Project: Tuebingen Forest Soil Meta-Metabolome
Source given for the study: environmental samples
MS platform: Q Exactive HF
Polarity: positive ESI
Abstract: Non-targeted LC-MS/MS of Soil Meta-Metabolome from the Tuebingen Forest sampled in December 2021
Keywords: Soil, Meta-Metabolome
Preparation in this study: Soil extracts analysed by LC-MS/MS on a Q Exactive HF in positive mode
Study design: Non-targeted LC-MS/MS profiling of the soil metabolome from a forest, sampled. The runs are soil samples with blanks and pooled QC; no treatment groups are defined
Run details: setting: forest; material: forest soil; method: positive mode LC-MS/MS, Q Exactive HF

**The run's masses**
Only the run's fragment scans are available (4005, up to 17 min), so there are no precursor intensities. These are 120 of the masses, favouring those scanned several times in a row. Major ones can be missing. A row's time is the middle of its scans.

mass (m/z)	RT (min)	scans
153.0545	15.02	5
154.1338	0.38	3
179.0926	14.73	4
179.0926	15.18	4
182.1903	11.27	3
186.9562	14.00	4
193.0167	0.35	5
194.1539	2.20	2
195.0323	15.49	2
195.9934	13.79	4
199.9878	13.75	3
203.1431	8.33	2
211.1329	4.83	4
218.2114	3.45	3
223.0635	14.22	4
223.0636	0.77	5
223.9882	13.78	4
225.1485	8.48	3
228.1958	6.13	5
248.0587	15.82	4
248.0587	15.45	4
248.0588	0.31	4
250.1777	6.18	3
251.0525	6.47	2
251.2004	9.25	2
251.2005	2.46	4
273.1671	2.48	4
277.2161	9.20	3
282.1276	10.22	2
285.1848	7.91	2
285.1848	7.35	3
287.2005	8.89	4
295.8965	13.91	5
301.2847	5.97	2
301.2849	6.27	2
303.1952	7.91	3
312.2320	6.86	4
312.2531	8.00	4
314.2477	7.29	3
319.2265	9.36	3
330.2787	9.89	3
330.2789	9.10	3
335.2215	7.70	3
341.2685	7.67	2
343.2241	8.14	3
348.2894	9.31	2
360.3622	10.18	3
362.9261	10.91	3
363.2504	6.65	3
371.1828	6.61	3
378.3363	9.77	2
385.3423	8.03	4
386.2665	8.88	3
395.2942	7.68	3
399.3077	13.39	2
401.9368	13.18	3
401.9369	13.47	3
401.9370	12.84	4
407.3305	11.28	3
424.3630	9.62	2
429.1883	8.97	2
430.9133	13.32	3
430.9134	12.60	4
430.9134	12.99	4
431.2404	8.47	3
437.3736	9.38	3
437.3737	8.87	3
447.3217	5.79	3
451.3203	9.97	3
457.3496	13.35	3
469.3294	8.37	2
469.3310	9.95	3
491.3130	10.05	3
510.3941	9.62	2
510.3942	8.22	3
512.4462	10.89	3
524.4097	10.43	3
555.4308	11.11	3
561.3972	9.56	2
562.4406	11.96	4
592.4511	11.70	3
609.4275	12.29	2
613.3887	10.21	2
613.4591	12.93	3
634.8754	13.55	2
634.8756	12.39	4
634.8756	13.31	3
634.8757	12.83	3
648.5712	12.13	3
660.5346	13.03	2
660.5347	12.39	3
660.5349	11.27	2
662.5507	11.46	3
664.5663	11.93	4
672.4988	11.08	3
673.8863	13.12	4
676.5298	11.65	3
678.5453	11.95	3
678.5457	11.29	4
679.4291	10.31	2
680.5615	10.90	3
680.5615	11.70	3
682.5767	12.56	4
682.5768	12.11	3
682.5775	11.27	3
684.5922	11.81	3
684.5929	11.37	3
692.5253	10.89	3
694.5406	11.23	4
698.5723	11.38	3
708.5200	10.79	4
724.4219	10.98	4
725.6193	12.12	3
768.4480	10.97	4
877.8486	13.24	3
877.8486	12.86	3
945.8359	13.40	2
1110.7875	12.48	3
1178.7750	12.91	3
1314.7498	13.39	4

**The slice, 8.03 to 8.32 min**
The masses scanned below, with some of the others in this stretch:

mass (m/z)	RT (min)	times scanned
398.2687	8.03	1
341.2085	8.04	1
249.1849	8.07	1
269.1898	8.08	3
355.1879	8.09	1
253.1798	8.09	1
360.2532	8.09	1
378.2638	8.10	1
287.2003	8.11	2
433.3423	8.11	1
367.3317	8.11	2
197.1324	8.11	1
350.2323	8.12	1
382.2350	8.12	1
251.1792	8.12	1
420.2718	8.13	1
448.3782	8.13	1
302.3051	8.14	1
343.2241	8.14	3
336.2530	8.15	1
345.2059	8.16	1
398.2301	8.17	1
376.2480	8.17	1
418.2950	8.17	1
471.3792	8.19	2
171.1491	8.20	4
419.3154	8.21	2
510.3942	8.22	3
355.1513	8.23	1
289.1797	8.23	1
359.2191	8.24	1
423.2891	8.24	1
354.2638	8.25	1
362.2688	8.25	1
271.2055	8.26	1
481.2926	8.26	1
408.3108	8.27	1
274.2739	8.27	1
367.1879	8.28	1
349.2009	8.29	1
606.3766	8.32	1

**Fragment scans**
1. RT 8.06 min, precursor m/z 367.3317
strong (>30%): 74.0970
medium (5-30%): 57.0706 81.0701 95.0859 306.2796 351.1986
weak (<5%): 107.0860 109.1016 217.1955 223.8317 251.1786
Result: The ion is C22H43N2O2+.
Peak assignments: 306.2796 C20H36NO+ loss of C2H7NO; 109.1016 C8H13+; 107.0860 C8H11+; 95.0859 C7H11+; 81.0701 C6H9+; 74.0970 C4H12N+; 57.0706 C4H9+

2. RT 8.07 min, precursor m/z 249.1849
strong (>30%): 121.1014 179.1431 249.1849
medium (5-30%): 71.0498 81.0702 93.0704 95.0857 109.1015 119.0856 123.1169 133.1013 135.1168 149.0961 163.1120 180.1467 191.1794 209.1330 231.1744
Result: C16H25O2+; most likely C16H24O2 as [M+H]+. No structure assigned.
Peak assignments: 249.1849 C16H25O2+ precursor; 231.1744 C16H23O+ loss of H2O; 191.1794 C14H23+ loss of C2H2O2; 179.1431 C12H19O+ loss of C4H6O; 163.1120 C11H15O+ loss of C5H10O; 149.0961 C10H13O+; 123.1169 C9H15+; 119.0856 C9H11+; 109.1015 C8H13+; 95.0857 C7H11+; 93.0704 C7H9+; 81.0702 C6H9+; 71.0498 C4H7O+

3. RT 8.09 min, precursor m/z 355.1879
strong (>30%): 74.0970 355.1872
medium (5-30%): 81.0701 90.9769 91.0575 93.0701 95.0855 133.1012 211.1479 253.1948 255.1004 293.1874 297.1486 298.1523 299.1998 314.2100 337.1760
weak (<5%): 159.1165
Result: Tentative composition C20H28NaO4+.

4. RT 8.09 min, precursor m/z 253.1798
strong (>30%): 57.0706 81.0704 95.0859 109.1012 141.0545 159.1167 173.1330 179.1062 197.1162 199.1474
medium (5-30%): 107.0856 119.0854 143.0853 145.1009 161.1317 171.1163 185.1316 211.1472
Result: C15H25O3+; most likely C15H24O3 as [M+H]+. No structure assigned.
Peak assignments: 199.1474 C15H19+ loss of 3 H2O; 179.1062 C11H15O2+ loss of C4H10O; 173.1330 C13H17+; 171.1163 C13H15+; 161.1317 C12H17+ loss of C3H8O3; 159.1167 C12H15+; 141.0545 C7H9O3+; 119.0854 C9H11+; 109.1012 C8H13+; 107.0856 C8H11+; 95.0859 C7H11+; 81.0704 C6H9+; 57.0706 C4H9+

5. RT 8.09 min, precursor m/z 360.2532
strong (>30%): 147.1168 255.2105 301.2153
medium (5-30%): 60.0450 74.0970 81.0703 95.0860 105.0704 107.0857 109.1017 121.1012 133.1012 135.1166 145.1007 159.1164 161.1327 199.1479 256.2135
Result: C22H34NO3+; most likely C22H33NO3 as [M+H]+. No structure assigned. Likely class: Prenol lipids.
Peak assignments: 255.2105 C19H27+; 199.1479 C15H19+; 161.1327 C12H17+; 159.1164 C12H15+; 147.1168 C11H15+; 145.1007 C11H13+; 109.1017 C8H13+; 107.0857 C8H11+; 105.0704 C8H9+; 95.0860 C7H11+; 81.0703 C6H9+; 74.0970 C4H12N+; 60.0450 C2H6NO+

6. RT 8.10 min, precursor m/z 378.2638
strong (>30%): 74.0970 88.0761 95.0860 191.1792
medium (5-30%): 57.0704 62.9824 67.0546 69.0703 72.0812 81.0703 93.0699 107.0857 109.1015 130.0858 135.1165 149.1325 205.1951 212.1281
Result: The ion is C22H36NO4+.
Peak assignments: 212.1281 C11H18NO3+; 205.1951 C15H25+; 191.1792 C14H23+; 149.1325 C11H17+; 109.1015 C8H13+; 107.0857 C8H11+; 95.0860 C7H11+; 93.0699 C7H9+; 81.0703 C6H9+; 69.0703 C5H9+; 67.0546 C5H7+; 57.0704 C4H9+

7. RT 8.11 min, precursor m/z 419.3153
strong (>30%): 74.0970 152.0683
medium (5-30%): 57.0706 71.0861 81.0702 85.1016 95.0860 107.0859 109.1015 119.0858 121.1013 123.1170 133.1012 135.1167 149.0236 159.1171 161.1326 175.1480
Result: The ion is C26H43O4+. This scan alone may not settle the call.

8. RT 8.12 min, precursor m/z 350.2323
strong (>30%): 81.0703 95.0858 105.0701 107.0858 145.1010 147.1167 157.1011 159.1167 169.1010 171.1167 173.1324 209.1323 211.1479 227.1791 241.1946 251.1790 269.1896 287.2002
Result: C20H32NO4+; most likely C20H28O4 as [M+NH4]+. No structure assigned.
Peak assignments: 287.2002 C19H27O2+ loss of CH5NO2; 269.1896 C19H25O+; 251.1790 C19H23+; 241.1946 C18H25+; 227.1791 C17H23+; 173.1324 C13H17+; 171.1167 C13H15+; 169.1010 C13H13+; 159.1167 C12H15+; 157.1011 C12H13+; 147.1167 C11H15+; 145.1010 C11H13+; 107.0858 C8H11+; 105.0701 C8H9+; 95.0858 C7H11+; 81.0703 C6H9+

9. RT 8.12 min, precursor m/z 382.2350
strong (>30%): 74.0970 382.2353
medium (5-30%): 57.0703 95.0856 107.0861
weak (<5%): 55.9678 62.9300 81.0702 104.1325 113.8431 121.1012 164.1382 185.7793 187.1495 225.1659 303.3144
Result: Comes out with scan 5, and the two masses fit one molecule, C22H33NO3, as [M+H]+ there and [M+Na]+ here. That would make the ion C22H33NNaO3+.
Peak assignments: 382.2353 C22H33NNaO3+ precursor; 107.0861 C8H11+; 95.0856 C7H11+; 81.0702 C6H9+; 74.0970 C4H12N+; 57.0703 C4H9+
Chance of each structure for C22H33NO3 [M+Na]+: CC(=O)NC1CCC2(C)C(=CCC3C2CCC2(C)C(C(=O)O)CCC32)C1 26%; CC1(C(=O)O)CCCC2(C)C3CC4C#CC3(CCC12)CC4C[N+](C)(C)[O-] 7%; other 67%

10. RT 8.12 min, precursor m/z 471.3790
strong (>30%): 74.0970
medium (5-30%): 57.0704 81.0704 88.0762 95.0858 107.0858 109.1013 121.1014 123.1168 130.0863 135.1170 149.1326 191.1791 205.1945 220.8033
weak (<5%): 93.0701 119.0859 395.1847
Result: Formula candidates: C26H51N2O5+, score 0.70. Under C26H51N2O5+: fragments: 205.1945 C15H25+, 191.1791 C14H23+, 149.1326 C11H17+, 130.0863 C6H12NO2+, 123.1168 C9H15+, 119.0859 C9H11+, 109.1013 C8H13+, 107.0858 C8H11+, 95.0858 C7H11+, 93.0701 C7H9+, 88.0762 C4H10NO+, 81.0704 C6H9+, 74.0970 C4H12N+, 57.0704 C4H9+. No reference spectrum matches.

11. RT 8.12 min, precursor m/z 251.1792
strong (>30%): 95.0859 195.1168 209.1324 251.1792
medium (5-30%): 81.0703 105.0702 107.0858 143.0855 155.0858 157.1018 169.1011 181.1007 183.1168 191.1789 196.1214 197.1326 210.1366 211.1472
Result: The ion is C19H23+. Possibly formed in the source.
Peak assignments: 251.1792 C19H23+ precursor; 209.1324 C16H17+ loss of C3H6; 197.1326 C15H17+ loss of C4H6; 195.1168 C15H15+ loss of C4H8; 183.1168 C14H15+ loss of C5H8; 181.1007 C14H13+ loss of C5H10; 169.1011 C13H13+ loss of C6H10; 157.1018 C12H13+ loss of C7H10; 155.0858 C12H11+ loss of C7H12; 143.0855 C11H11+; 107.0858 C8H11+; 105.0702 C8H9+; 95.0859 C7H11+; 81.0703 C6H9+

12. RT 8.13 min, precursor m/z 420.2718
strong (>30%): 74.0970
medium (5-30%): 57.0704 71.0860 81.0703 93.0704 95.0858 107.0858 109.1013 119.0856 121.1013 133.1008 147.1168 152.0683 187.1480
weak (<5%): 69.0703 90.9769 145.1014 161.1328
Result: Small ions: 147.1168 C11H15+, 119.0856 C9H11+, 109.1013 C8H13+, 107.0858 C8H11+, 95.0858 C7H11+, 93.0704 C7H9+, 81.0703 C6H9+, 71.0860 C5H11+. No confident formula. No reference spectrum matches.

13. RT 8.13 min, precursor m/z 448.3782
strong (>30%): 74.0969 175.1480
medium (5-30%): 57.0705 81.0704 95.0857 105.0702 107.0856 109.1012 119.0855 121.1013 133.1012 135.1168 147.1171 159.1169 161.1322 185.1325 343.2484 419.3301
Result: The ion is C28H50NO3+.
Peak assignments: 185.1325 C14H17+; 175.1480 C13H19+; 161.1322 C12H17+; 159.1169 C12H15+; 147.1171 C11H15+; 119.0855 C9H11+; 109.1012 C8H13+; 107.0856 C8H11+; 105.0702 C8H9+; 95.0857 C7H11+; 81.0704 C6H9+; 74.0969 C4H12N+; 57.0705 C4H9+
Chance of each structure for C28H46O3 [M+NH4]+: CC(CCC(=O)OC(C)(C)C)C1CCC2C3C(=O)CC4CCCCC4(C)C3CCC12C 13%; CC(CCC(=O)OC(C)(C)C)C1CCC2C3CCC4CC(=O)CCC4(C)C3CCC12C (in silico) 8%; other 79%

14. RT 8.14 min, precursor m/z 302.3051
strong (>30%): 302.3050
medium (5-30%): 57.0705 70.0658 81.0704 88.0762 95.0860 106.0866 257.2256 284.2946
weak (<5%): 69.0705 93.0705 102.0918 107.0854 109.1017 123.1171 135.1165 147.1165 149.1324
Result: The ion is C18H40NO2+.
Peak assignments: 302.3050 C18H40NO2+ precursor; 284.2946 C18H38NO+ loss of H2O; 149.1324 C11H17+; 123.1171 C9H15+; 109.1017 C8H13+; 107.0854 C8H11+; 95.0860 C7H11+; 93.0705 C7H9+; 81.0704 C6H9+; 69.0705 C5H9+; 57.0705 C4H9+

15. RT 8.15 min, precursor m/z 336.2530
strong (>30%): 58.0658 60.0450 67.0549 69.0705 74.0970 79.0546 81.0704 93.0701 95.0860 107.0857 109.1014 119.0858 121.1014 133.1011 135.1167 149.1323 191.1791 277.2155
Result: The ion is C20H34NO3+.
Peak assignments: 277.2155 C18H29O2+ loss of C2H5NO; 191.1791 C14H23+; 149.1323 C11H17+; 119.0858 C9H11+; 109.1014 C8H13+; 107.0857 C8H11+; 95.0860 C7H11+; 93.0701 C7H9+; 81.0704 C6H9+; 79.0546 C6H7+; 69.0705 C5H9+; 67.0549 C5H7+

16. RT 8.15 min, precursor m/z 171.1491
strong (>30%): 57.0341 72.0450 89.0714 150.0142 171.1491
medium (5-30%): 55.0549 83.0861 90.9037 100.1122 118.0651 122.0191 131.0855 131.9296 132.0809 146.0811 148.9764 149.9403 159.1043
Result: C9H19N2O+; most likely C9H18N2O as [M+H]+. No structure assigned.
Peak assignments: 171.1491 C9H19N2O+ precursor; 100.1122 C6H14N+ loss of C3H5NO; 89.0714 C3H9N2O+ loss of C6H10; 83.0861 C6H11+ loss of C3H8N2O; 72.0450 C3H6NO+ loss of C6H13N; 57.0341 C3H5O+; 55.0549 C4H7+

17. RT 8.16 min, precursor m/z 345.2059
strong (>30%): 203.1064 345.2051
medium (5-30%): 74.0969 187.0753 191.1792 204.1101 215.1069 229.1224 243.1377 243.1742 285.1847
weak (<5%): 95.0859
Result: C21H29O4+; most likely C21H28O4 as [M+H]+. No structure assigned. Likely class: Prenol lipids.
Peak assignments: 345.2051 C21H29O4+ precursor; 285.1847 C19H25O2+ loss of C2H4O2; 243.1742 C17H23O+; 243.1377 C16H19O2+; 229.1224 C15H17O2+; 215.1069 C14H15O2+; 203.1064 C13H15O2+; 191.1792 C14H23+; 187.0753 C12H11O2+; 95.0859 C7H11+

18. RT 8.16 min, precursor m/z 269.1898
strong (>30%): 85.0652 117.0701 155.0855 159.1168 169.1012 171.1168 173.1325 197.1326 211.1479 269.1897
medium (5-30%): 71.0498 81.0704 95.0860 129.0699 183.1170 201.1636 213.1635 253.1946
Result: The ion is C19H25O+.
Peak assignments: 269.1897 C19H25O+ precursor; 213.1635 C16H21+ loss of C3H4O; 211.1479 C16H19+ loss of C3H6O; 201.1636 C15H21+ loss of C4H4O; 197.1326 C15H17+ loss of C4H8O; 183.1170 C14H15+ loss of C5H10O; 173.1325 C13H17+ loss of C6H8O; 171.1168 C13H15+ loss of C6H10O; 169.1012 C13H13+; 159.1168 C12H15+; 155.0855 C12H11+; 129.0699 C10H9+; 117.0701 C9H9+; 95.0860 C7H11+; 85.0652 C5H9O+; 81.0704 C6H9+; 71.0498 C4H7O+

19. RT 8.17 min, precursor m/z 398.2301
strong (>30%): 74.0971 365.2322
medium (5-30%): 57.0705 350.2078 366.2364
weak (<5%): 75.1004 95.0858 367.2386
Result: Tentative composition C22H33NNaO4+. This ion alone may not settle the call.

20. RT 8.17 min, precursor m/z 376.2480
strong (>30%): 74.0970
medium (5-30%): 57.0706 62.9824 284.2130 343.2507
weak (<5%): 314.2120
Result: Tentative composition C22H34NO4+.
Peak assignments: 314.2120 C20H28NO2+ loss of C2H6O2; 74.0970 C4H12N+; 57.0706 C4H9+

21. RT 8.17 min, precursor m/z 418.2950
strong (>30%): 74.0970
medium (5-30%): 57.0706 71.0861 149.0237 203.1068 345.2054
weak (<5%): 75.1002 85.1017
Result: The ion is C25H40NO4+.
Peak assignments: 203.1068 C13H15O2+; 149.0237 C8H5O3+; 85.1017 C6H13+; 74.0970 C4H12N+; 71.0861 C5H11+; 57.0706 C4H9+

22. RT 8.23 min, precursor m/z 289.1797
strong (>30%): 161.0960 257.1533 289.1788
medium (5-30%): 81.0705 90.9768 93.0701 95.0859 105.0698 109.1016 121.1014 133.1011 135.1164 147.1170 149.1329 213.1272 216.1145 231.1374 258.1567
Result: The ion is C18H25O3+.
Peak assignments: 289.1788 C18H25O3+ precursor; 257.1533 C17H21O2+ loss of CH4O; 231.1374 C15H19O2+ loss of C3H6O; 216.1145 C14H16O2+•; 213.1272 C15H17O+ loss of C3H8O2; 161.0960 C11H13O+; 149.1329 C11H17+; 147.1170 C11H15+; 109.1016 C8H13+; 105.0698 C8H9+; 95.0859 C7H11+; 93.0701 C7H9+; 81.0705 C6H9+

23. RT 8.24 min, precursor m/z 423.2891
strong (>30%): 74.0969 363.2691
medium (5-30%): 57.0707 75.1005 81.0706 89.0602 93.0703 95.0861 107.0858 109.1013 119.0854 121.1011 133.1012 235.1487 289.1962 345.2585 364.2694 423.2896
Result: Tentative composition C28H39O3+.

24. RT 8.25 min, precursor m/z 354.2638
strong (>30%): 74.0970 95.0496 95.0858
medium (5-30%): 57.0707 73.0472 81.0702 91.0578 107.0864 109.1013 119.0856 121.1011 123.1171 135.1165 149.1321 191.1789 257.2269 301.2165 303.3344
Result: The ion is C20H36NO4+.
Peak assignments: 301.2165 C20H29O2+ loss of 2 H2O + NH3; 257.2269 C19H29+; 191.1789 C14H23+; 149.1321 C11H17+; 123.1171 C9H15+; 119.0856 C9H11+; 109.1013 C8H13+; 107.0864 C8H11+; 95.0858 C7H11+; 95.0496 C6H7O+; 81.0702 C6H9+; 57.0707 C4H9+

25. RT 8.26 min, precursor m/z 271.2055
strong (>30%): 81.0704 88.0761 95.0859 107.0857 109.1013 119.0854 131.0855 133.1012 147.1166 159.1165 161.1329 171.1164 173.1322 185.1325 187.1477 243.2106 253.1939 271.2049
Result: Losses from the precursor: CO to 243.2106. Small ions: 173.1322 C13H17+, 161.1329 C12H17+, 147.1166 C11H15+, 131.0855 C10H11+, 119.0854 C9H11+, 109.1013 C8H13+, 107.0857 C8H11+, 95.0859 C7H11+, 81.0704 C6H9+. No confident formula. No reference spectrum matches.

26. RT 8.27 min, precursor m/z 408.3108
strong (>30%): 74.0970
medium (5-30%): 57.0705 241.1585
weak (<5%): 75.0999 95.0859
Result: The ion is C24H42NO4+.
Peak assignments: 95.0859 C7H11+; 74.0970 C4H12N+; 57.0705 C4H9+

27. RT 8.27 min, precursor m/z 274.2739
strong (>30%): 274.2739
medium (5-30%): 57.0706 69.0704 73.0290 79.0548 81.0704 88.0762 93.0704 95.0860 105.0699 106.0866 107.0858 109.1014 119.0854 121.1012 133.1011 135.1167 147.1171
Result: The ion is C16H36NO2+.
Peak assignments: 274.2739 C16H36NO2+ precursor; 109.1014 C8H13+; 107.0858 C8H11+; 95.0860 C7H11+; 93.0704 C7H9+; 81.0704 C6H9+; 79.0548 C6H7+; 73.0290 C3H5O2+; 69.0704 C5H9+; 57.0706 C4H9+

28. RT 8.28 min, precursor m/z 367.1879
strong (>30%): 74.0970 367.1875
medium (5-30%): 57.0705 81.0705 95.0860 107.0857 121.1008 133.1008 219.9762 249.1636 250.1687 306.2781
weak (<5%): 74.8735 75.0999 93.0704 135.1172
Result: The ion is C21H28NaO4+. This ion alone may not settle the call.

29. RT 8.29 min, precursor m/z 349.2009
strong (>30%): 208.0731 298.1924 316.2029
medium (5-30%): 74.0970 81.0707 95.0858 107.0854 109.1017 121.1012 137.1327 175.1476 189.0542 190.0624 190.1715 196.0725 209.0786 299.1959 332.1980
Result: C20H29O5+; most likely C20H28O5 as [M+H]+. No structure assigned.
Peak assignments: 332.1980 C20H28O4+•; 208.0731 C11H12O4+•; 196.0725 C10H12O4+•; 190.1715 C14H22+•; 190.0624 C11H10O3+•; 189.0542 C11H9O3+; 175.1476 C13H19+; 137.1327 C10H17+; 109.1017 C8H13+; 107.0854 C8H11+; 95.0858 C7H11+; 81.0707 C6H9+

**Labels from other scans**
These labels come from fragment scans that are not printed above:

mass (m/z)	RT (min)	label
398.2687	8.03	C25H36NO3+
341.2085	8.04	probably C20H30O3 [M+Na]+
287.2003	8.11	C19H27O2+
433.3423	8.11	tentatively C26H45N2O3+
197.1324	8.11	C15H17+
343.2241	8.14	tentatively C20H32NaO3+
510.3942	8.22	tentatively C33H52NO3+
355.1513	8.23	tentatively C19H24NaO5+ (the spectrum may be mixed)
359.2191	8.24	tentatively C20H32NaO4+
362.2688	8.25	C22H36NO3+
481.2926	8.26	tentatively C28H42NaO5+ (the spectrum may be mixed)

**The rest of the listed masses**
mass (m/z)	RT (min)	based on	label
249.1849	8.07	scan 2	probably C16H24O2 [M+H]+
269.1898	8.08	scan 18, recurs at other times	C19H25O+ (perhaps background, or a peak's tail)
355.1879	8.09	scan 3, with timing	probably [M+Na]+ of the molecule that gives 350.2323 (C20H28O4)
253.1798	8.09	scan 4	probably C15H24O3 [M+H]+
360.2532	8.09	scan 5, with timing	probably [M+H]+ of the molecule that gives 382.2350 (C22H33NO3)
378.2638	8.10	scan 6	C22H36NO4+
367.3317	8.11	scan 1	C22H43N2O2+
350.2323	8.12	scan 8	probably C20H28O4 [M+NH4]+
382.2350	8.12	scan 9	probably C22H33NO3 [M+Na]+
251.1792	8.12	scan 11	C19H23+
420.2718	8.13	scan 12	unknown
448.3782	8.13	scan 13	C28H50NO3+
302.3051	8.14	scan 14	C18H40NO2+
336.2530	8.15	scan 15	C20H34NO3+
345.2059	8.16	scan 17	probably C21H28O4 [M+H]+
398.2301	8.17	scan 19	tentatively C22H33NNaO4+
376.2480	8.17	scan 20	tentatively C22H34NO4+
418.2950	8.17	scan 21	C25H40NO4+
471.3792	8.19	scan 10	unknown
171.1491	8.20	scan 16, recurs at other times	probably C9H18N2O [M+H]+ (perhaps background, or a peak's tail)
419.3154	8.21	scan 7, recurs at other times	probably C26H43O4+ (perhaps background, or a peak's tail)
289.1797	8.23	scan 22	C18H25O3+
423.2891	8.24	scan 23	tentatively C28H39O3+
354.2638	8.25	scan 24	C20H36NO4+
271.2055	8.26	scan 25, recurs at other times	unknown (perhaps background, or a peak's tail)
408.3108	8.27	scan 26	C24H42NO4+
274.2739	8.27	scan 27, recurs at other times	C16H36NO2+ (perhaps background, or a peak's tail)
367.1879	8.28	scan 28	probably C21H28NaO4+
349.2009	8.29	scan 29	probably C20H28O5 [M+H]+
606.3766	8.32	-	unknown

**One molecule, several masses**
- At 8.12 min, 2 masses probably come from one molecule, C20H28O4: 350.2323 [M+NH4]+ and 355.1879 [M+Na]+.
- At 8.12 min, 2 masses probably come from one molecule, C22H33NO3: 382.2350 [M+Na]+ and 360.2532 [M+H]+.